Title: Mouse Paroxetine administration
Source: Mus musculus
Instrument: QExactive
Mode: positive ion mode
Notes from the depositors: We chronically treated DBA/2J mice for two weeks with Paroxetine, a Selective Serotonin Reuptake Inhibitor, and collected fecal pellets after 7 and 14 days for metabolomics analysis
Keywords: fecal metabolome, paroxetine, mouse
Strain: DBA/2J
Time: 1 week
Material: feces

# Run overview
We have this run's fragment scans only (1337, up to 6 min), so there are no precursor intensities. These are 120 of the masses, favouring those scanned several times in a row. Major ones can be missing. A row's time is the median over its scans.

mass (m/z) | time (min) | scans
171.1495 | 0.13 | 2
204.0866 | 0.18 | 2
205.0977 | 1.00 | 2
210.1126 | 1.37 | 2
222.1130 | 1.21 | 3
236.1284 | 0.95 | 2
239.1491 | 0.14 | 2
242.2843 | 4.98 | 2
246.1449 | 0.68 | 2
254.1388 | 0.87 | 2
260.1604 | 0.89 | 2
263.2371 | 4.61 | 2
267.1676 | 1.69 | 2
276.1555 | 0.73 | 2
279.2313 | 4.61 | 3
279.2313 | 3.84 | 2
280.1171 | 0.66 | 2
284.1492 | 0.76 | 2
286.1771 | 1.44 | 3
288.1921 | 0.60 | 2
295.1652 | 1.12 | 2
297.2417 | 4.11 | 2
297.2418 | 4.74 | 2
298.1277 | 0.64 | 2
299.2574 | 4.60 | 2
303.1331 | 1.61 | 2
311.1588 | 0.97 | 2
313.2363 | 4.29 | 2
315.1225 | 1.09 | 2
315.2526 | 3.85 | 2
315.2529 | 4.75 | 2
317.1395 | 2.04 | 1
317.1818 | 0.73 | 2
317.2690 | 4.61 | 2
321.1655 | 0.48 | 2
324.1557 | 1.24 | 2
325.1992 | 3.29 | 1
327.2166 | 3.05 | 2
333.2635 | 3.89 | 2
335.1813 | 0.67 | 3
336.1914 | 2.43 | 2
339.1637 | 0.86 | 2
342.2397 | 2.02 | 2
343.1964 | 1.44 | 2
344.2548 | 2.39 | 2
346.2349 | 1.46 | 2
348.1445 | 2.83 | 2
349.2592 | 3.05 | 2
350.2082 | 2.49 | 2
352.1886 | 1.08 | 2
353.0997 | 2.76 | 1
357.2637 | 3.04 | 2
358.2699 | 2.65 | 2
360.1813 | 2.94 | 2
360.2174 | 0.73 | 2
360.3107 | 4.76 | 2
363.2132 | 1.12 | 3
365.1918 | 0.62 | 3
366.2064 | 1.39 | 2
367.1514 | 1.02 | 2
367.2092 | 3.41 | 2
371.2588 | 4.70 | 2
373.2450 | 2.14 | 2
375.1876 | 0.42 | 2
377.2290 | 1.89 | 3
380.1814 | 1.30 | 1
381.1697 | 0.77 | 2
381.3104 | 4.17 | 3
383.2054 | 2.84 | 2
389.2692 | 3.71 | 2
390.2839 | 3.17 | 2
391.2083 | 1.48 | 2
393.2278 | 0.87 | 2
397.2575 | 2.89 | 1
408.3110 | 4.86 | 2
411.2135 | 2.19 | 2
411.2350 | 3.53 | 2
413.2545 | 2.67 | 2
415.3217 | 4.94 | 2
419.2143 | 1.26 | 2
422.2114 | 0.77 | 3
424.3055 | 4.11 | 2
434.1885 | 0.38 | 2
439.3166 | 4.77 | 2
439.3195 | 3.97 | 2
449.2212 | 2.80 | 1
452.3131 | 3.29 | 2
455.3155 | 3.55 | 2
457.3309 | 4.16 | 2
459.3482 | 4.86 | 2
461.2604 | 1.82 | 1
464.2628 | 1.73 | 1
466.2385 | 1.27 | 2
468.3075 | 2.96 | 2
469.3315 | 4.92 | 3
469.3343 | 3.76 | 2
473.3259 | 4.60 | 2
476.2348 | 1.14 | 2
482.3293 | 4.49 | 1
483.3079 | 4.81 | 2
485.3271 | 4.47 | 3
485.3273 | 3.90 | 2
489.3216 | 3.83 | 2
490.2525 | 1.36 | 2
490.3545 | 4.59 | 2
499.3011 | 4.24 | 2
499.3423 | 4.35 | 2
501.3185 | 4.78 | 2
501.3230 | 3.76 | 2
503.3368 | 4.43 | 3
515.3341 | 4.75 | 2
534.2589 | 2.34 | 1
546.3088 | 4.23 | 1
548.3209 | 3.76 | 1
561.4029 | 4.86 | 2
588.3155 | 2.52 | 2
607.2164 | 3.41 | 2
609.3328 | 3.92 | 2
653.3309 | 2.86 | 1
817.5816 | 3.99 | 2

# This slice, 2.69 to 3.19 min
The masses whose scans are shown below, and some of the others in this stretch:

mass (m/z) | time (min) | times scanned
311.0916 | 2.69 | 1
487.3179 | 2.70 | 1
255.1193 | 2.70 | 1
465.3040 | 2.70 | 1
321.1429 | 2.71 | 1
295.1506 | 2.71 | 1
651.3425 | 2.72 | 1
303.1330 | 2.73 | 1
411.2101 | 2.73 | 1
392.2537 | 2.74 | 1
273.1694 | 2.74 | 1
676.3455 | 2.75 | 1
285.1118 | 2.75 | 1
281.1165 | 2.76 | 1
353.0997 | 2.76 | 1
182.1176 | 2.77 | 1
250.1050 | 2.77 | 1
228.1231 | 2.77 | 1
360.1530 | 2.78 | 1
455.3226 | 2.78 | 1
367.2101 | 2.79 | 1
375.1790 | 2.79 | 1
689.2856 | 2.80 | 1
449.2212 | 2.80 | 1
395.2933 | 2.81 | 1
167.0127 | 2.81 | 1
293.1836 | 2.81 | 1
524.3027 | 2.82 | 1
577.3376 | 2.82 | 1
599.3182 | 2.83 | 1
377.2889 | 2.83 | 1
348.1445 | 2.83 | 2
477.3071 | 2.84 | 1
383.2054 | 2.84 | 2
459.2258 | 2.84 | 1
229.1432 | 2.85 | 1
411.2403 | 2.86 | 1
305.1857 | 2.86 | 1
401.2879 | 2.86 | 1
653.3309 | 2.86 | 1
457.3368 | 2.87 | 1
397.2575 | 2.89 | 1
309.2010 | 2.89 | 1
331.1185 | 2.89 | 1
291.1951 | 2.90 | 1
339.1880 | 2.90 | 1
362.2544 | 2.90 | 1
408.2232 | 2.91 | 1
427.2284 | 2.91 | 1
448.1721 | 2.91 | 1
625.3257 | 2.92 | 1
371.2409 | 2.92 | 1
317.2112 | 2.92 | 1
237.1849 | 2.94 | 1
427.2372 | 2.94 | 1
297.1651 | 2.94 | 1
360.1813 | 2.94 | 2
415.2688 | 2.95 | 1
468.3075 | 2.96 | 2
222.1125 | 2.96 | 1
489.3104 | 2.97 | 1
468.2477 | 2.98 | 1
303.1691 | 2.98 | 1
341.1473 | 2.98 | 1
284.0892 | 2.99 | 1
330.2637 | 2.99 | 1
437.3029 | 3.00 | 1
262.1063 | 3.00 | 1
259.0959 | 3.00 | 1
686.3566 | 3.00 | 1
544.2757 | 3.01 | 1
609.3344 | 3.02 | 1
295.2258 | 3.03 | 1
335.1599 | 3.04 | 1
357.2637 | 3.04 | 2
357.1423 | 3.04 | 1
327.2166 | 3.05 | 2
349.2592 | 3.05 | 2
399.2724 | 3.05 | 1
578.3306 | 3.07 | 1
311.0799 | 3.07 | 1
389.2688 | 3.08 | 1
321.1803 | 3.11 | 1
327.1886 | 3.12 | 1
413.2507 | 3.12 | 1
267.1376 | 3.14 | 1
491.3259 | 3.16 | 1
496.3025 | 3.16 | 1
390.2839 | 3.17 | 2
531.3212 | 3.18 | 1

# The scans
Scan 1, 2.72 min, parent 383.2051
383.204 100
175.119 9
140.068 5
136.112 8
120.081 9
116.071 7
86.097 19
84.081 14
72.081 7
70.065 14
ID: Small ions: 136.112 C9H14N+, 86.097 C5H12N+, 84.081 C5H10N+, 72.081 C4H10N+, 70.065 C4H8N+.

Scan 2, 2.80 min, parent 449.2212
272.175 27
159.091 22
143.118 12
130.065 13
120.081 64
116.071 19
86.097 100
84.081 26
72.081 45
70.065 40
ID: [M+H]+ of C22H32N4O4S; a weak lead is CSCCC(NC(=O)C(Cc1c[nH]c2ccccc12)NC(=O)C(N)CC(C)C)C(=O)O or something close to it.

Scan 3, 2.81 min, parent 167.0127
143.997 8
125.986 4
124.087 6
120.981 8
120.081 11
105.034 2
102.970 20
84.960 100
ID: Reads as calcium adduct ion (CaC5H7N2O2+).

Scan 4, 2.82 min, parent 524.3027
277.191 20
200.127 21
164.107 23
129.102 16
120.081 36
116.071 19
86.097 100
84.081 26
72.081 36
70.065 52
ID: Small ions: 116.071 C5H10NO2+, 86.097 C5H12N+, 84.081 C5H10N+, 72.081 C4H10N+, 70.065 C4H8N+.

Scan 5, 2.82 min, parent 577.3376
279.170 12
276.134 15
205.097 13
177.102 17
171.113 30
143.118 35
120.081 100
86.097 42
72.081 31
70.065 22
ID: Likely formula C28H44N6O7 ([M+H]+, ion C28H45N6O7+).

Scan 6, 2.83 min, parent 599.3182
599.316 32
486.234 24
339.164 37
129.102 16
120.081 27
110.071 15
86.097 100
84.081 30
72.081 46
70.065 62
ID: Comes out with scan 5, and together they fit one molecule, C28H44N6O7, as [M+H]+ there and [M+Na]+ here. That would make the ion C28H44N6NaO7+.

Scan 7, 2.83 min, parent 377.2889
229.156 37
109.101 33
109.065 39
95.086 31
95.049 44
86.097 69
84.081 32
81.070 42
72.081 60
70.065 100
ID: Small ions: 109.101 C8H13+, 86.097 C5H12N+, 81.070 C6H9+, 72.081 C4H10N+, 70.065 C4H8N+.

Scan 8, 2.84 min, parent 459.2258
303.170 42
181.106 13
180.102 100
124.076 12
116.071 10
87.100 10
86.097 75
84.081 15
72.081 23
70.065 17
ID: Small ions: 116.071 C5H10NO2+, 86.097 C5H12N+, 84.081 C5H10N+, 72.081 C4H10N+, 70.065 C4H8N+.

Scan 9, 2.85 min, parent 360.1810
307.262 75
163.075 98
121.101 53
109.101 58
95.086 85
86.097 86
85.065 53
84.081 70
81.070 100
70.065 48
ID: Ion formula probably C20H26NO5+. A better scan would help confirm this.
Candidates for C20H25NO5 [M+H]+, with the chance of each:
- CC(C)C12OC1C1OC13C1(C)CCC4=C(COC4=O)C1CC1OC13C2N (0.11)
- CC(C=CC12OC1(C)CCCC2(C)C)OC(=O)c1ccc([N+](=O)[O-])cc1 (0.03)
- none of these (0.86)

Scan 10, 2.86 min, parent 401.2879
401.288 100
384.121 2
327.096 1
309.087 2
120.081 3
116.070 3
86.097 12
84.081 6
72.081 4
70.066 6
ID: Likely isoleucylleucylarginine, CCC(C)C(N)C(=O)NC(CC(C)C)C(=O)NC(CCCN=C(N)N)C(=O)O or a close isomer (C18H36N6O4, [M+H]+). A better scan would help confirm this.

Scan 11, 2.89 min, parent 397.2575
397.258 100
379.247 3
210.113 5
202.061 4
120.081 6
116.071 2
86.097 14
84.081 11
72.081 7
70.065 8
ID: Mass differences fit H2O to 379.247. Small ions: 116.071 C5H10NO2+, 86.097 C5H12N+, 84.081 C5H10N+, 72.081 C4H10N+, 70.065 C4H8N+.

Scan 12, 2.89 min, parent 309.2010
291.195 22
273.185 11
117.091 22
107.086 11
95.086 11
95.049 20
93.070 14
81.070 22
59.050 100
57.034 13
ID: Small ions: 107.086 C8H11+, 93.070 C7H9+, 81.070 C6H9+, 59.050 C3H7O+, 57.034 C3H5O+.

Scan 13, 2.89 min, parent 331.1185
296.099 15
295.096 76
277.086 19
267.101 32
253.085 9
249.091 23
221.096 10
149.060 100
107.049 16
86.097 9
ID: Mass differences fit 2 H2O to 295.096, 3 H2O to 277.086, CH2O2 + H2O to 267.101. Ion formula probably C18H19O6+. This ion alone may not settle the call.

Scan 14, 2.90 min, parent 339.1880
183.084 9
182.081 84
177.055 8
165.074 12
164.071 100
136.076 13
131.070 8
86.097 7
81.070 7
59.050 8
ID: Small ions: 86.097 C5H12N+, 81.070 C6H9+, 59.050 C3H7O+.

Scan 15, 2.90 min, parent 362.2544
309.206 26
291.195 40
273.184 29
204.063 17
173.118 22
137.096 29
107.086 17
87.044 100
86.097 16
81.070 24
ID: Likely formula C18H32O6 ([M+NH4]+, ion C18H36NO6+).
Candidates for C18H32O6 [M+NH4]+, with the chance of each:
- delta14-10-PhytoF, CCC(O)C=CC1OC(C(O)CCCCCCCC(=O)O)CC1O (0.13)
- delta14-9-PhytoF, CCC(O)C=CC(O)C1CC(O)C(CCCCCCCC(=O)O)O1 (0.09)
- delta10-13-PhytoF, CCC1OC(C(O)C=CC(O)CCCCCCCC(=O)O)CC1O (0.04)
- FA 18:2+4O, CCC(O)C1CC(O)C(C=CC(O)CCCCCCCC(=O)O)O1 (0.04)
- none of these (0.70)

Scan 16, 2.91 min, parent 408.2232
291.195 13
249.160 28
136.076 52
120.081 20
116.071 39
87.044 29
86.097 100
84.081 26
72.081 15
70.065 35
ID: Small ions: 116.071 C5H10NO2+, 87.044 C4H7O2+, 86.097 C5H12N+, 84.081 C5H10N+, 70.065 C4H8N+.

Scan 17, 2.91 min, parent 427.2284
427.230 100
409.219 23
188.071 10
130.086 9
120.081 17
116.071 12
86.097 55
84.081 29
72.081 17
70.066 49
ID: Mass differences fit H2O to 409.219. Tentative formulas, best first: C17H35N2O10+ 0.58. Top candidate: [M+H]+ of C17H34N2O10. If C17H35N2O10+: fragments: 409.219 C17H33N2O9+, 116.071 C5H10NO2+, 86.097 C5H12N+, 84.081 C5H10N+, 72.081 C4H10N+, 70.066 C4H8N+.

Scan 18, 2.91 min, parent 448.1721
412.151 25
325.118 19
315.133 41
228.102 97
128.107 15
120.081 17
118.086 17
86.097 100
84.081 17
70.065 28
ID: Mass differences fit 2 H2O to 412.151. Small ions: 118.086 C5H12NO2+, 86.097 C5H12N+, 84.081 C5H10N+, 70.065 C4H8N+. Tentative formulas, best first: C21H26N3O8+ 0.20; C22H30N3O3S2+ 0.11.

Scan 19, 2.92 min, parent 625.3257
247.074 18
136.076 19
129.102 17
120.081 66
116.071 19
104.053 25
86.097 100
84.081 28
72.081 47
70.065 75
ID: Small ions: 116.071 C5H10NO2+, 86.097 C5H12N+, 84.081 C5H10N+, 72.081 C4H10N+, 70.065 C4H8N+.

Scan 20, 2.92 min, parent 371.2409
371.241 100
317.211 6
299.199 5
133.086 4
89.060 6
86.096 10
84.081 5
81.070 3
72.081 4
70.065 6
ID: Mass differences fit 3 H2O to 317.211. Ion formula probably C15H35N2O8+. The call may need more than this one scan.

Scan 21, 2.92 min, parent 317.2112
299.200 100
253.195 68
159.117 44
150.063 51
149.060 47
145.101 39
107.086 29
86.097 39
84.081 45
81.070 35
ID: Mass differences fit H2O to 299.200, CH2O2 + H2O to 253.195. Small ions: 159.117 C12H15+, 145.101 C11H13+, 86.097 C5H12N+, 84.081 C5H10N+, 81.070 C6H9+.

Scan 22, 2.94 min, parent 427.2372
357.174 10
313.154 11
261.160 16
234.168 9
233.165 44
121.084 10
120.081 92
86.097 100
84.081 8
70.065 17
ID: Small ions: 86.097 C5H12N+, 84.081 C5H10N+, 70.065 C4H8N+.

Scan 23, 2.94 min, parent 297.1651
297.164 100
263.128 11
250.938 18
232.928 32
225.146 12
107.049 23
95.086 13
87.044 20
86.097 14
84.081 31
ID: Small ions: 95.086 C7H11+, 87.044 C4H7O2+, 86.097 C5H12N+, 84.081 C5H10N+.

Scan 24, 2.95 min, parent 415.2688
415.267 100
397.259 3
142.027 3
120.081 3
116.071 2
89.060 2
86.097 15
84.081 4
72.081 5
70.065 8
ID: Mass differences fit H2O to 397.259. Small ions: 89.060 C4H9O2+, 86.097 C5H12N+, 84.081 C5H10N+, 72.081 C4H10N+, 70.065 C4H8N+. Tentative formulas, best first: C23H35N4O3+ 0.10.

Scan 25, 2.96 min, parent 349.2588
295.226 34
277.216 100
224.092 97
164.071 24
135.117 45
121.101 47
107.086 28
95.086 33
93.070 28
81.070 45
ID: Mass differences fit 3 H2O to 295.226. Small ions: 135.117 C10H15+, 121.101 C9H13+, 95.086 C7H11+, 93.070 C7H9+, 81.070 C6H9+.

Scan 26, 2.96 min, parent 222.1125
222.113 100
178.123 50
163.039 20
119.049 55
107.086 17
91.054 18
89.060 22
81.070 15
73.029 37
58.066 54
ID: Mass differences fit CO2 to 178.123, C3H9N to 163.039. Likely formula C12H15NO3 ([M+H]+, ion C12H16NO3+).

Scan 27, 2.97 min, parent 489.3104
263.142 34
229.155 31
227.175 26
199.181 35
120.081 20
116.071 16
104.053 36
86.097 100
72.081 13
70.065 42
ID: Peaks explained: 199.181 C11H23N2O+, 104.053 C4H10NS+, 86.097 C5H12N+, 70.065 C4H8N+. Ion formula probably C23H45N4O5S+.

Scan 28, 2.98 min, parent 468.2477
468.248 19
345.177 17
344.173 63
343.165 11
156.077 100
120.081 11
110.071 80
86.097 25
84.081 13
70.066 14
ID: Ion formula probably C24H35N3NaO5+. This ion alone may not settle the call.

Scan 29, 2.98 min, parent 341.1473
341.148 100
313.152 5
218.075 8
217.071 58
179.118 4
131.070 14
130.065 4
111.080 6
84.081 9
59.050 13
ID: Likely formula C17H22N2O4 ([M+Na]+, ion C17H22N2NaO4+). This ion alone may not settle the call.

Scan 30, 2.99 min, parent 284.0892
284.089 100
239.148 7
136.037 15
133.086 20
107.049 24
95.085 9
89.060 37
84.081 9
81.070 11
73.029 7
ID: Ion formula probably C14H15NNaO4+.
Candidates for C14H15NO4 [M+Na]+, with the chance of each:
- O=C(CCc1ccc(O)cc1)N1CCC2OC2C1=O (in silico) (0.12)
- none of these (0.88)

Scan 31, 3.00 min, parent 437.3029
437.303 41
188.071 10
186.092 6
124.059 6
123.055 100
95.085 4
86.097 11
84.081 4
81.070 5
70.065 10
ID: Small ions: 86.097 C5H12N+, 70.065 C4H8N+. Tentative formulas, best first: C24H41N2O5+ 0.17.

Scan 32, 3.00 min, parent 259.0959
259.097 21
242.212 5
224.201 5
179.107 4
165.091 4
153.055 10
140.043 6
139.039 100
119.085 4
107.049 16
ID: Likely formula C15H14O4 ([M+H]+, ion C15H15O4+).
Candidates for C15H14O4 [M+H]+, with the chance of each:
- Apigeniflavan, Oc1ccc(C2CCc3c(O)cc(O)cc3O2)cc1 (0.13)
- 5'-Hydroxyequol, Oc1ccc(C2COc3cc(O)cc(O)c3C2)cc1 (0.11)
- none of these (0.76)

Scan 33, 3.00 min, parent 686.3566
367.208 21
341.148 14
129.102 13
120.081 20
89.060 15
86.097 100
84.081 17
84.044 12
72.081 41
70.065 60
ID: Small ions: 89.060 C4H9O2+, 86.097 C5H12N+, 84.081 C5H10N+, 72.081 C4H10N+, 70.065 C4H8N+.

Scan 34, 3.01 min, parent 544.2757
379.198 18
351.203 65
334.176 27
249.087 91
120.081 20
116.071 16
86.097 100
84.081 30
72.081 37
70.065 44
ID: Small ions: 116.071 C5H10NO2+, 86.097 C5H12N+, 84.081 C5H10N+, 72.081 C4H10N+, 70.065 C4H8N+.

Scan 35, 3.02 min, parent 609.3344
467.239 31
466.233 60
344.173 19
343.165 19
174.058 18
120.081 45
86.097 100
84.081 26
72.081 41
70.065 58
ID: Small ions: 86.097 C5H12N+, 84.081 C5H10N+, 72.081 C4H10N+, 70.065 C4H8N+.

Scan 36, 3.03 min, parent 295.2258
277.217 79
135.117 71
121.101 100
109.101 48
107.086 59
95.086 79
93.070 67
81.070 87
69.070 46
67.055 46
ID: Mass differences fit H2O to 277.217. Small ions: 135.117 C10H15+, 121.101 C9H13+, 95.086 C7H11+, 93.070 C7H9+, 81.070 C6H9+.

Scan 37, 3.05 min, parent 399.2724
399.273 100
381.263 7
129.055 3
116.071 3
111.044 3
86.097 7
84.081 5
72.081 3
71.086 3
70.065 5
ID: Mass differences fit H2O to 381.263. Small ions: 116.071 C5H10NO2+, 86.097 C5H12N+, 84.081 C5H10N+, 72.081 C4H10N+, 70.065 C4H8N+.

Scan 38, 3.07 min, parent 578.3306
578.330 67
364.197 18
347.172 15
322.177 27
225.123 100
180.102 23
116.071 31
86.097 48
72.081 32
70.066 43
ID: Small ions: 116.071 C5H10NO2+, 86.097 C5H12N+, 72.081 C4H10N+, 70.066 C4H8N+.

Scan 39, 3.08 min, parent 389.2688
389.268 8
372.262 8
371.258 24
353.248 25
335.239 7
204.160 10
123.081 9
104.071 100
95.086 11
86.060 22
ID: Mass differences fit H2O to 371.258, 2 H2O to 353.248. Ion formula probably C24H37O4+. Some main peaks are unassigned, so the spectrum may be mixed.

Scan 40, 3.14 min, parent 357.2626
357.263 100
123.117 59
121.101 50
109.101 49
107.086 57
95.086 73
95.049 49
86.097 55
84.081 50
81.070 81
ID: Small ions: 123.117 C9H15+, 107.086 C8H11+, 95.086 C7H11+, 86.097 C5H12N+, 81.070 C6H9+. Tentative formulas, best first: C21H33N4O+ 0.14.

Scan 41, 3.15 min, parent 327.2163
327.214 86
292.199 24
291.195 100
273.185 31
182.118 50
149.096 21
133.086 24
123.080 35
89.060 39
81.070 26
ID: Mass differences fit 2 H2O to 291.195, 3 H2O to 273.185. Ion formula probably C18H31O5+.

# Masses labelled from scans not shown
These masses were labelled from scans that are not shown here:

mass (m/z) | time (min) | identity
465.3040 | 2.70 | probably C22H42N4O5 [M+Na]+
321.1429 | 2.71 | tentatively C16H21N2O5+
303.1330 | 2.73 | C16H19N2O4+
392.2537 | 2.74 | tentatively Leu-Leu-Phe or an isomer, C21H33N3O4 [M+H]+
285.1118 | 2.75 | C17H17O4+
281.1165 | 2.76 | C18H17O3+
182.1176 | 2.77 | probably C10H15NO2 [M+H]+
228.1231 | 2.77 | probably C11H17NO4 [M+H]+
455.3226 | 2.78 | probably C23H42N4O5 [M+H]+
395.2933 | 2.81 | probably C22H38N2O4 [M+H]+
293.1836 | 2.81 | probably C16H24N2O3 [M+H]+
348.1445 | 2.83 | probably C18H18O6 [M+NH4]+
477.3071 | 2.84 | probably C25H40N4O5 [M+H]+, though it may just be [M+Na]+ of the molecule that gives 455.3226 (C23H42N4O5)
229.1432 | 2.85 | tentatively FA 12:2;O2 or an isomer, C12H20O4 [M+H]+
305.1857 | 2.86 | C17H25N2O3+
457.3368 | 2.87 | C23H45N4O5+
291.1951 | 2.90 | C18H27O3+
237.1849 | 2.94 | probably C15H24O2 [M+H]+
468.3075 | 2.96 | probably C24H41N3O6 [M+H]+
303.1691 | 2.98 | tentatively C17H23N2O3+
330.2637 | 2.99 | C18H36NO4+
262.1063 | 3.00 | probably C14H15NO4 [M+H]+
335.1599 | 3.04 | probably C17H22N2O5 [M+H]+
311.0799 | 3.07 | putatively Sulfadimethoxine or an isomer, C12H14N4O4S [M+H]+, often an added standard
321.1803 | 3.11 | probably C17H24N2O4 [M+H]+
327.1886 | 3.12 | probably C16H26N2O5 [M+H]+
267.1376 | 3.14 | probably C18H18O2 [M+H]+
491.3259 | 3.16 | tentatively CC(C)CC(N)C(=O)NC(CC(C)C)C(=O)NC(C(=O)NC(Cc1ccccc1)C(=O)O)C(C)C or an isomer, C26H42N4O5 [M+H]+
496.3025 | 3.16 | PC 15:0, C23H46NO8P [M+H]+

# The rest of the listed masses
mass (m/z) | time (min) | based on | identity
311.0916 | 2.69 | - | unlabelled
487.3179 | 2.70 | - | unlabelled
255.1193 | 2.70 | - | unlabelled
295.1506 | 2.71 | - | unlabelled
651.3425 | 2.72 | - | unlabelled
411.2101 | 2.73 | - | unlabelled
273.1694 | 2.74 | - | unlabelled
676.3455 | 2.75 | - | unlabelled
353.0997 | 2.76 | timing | probably [M+Na]+ of the molecule that gives 348.1445 (C18H18O6)
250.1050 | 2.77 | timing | probably [M+Na]+ of the molecule that gives 228.1231 (C11H17NO4)
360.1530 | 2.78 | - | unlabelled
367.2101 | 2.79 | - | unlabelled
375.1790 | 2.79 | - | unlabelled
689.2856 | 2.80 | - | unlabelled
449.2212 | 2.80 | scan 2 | tentatively CSCCC(NC(=O)C(Cc1c[nH]c2ccccc12)NC(=O)C(N)CC(C)C)C(=O)O or an isomer, C22H32N4O4S [M+H]+
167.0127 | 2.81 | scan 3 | probably a calcium adduct ion
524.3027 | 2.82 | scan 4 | unlabelled
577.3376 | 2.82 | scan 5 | probably C28H44N6O7 [M+H]+
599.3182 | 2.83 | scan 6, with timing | probably [M+Na]+ of the molecule that gives 577.3376 (C28H44N6O7)
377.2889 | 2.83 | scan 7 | unlabelled
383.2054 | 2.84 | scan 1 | unlabelled
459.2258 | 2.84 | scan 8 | unlabelled
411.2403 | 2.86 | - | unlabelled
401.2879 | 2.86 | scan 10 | likely isoleucylleucylarginine or an isomer, C18H36N6O4 [M+H]+
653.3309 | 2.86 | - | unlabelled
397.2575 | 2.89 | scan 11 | unlabelled
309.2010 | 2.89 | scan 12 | unlabelled
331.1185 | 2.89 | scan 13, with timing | probably [M+H]+ of the molecule that gives 348.1445 (C18H18O6)
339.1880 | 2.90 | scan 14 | unlabelled
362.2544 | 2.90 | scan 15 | probably C18H32O6 [M+NH4]+
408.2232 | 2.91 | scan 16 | unlabelled
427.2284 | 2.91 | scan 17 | unlabelled
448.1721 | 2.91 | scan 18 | unlabelled
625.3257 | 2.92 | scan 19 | unlabelled
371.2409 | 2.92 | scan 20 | tentatively C15H35N2O8+
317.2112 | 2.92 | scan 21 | unlabelled
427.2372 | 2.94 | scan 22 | unlabelled
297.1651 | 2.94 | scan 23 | unlabelled
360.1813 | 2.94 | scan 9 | tentatively C20H26NO5+
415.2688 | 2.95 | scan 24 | unlabelled
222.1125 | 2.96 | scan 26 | probably C12H15NO3 [M+H]+
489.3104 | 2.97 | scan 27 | tentatively C23H45N4O5S+
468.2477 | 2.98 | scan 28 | tentatively C24H35N3NaO5+
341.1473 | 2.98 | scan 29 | probably C17H22N2O4 [M+Na]+
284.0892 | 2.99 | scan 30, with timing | probably [M+Na]+ of the molecule that gives 262.1063 (C14H15NO4)
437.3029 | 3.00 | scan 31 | unlabelled
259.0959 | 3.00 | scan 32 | probably C15H14O4 [M+H]+
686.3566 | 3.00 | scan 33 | unlabelled
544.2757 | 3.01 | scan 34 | unlabelled
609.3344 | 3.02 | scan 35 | unlabelled
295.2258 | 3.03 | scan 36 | unlabelled
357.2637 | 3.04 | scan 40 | unlabelled
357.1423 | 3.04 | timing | probably [M+Na]+ of the molecule that gives 335.1599 (C17H22N2O5)
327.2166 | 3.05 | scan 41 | tentatively C18H31O5+
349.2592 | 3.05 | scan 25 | unlabelled
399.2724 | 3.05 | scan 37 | unlabelled
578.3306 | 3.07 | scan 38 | unlabelled
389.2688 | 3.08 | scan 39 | tentatively C24H37O4+ (the spectrum may be mixed)
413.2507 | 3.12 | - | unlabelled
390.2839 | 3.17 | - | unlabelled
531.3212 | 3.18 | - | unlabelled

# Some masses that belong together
- At 2.77 min, 2 masses probably come from one molecule, C11H17NO4: 228.1231 [M+H]+ and 250.1050 [M+Na]+.
- At 2.82 min, 2 masses probably come from one molecule, C28H44N6O7: 577.3376 [M+H]+ and 599.3182 [M+Na]+.
- At 2.83 min, 3 masses probably come from one molecule, C18H18O6: 348.1445 [M+NH4]+, 331.1185 [M+H]+ and 353.0997 [M+Na]+.
- At 3.00 min, 2 masses probably come from one molecule, C14H15NO4: 262.1063 [M+H]+ and 284.0892 [M+Na]+.
- At 3.04 min, 2 masses probably come from one molecule, C17H22N2O5: 335.1599 [M+H]+ and 357.1423 [M+Na]+.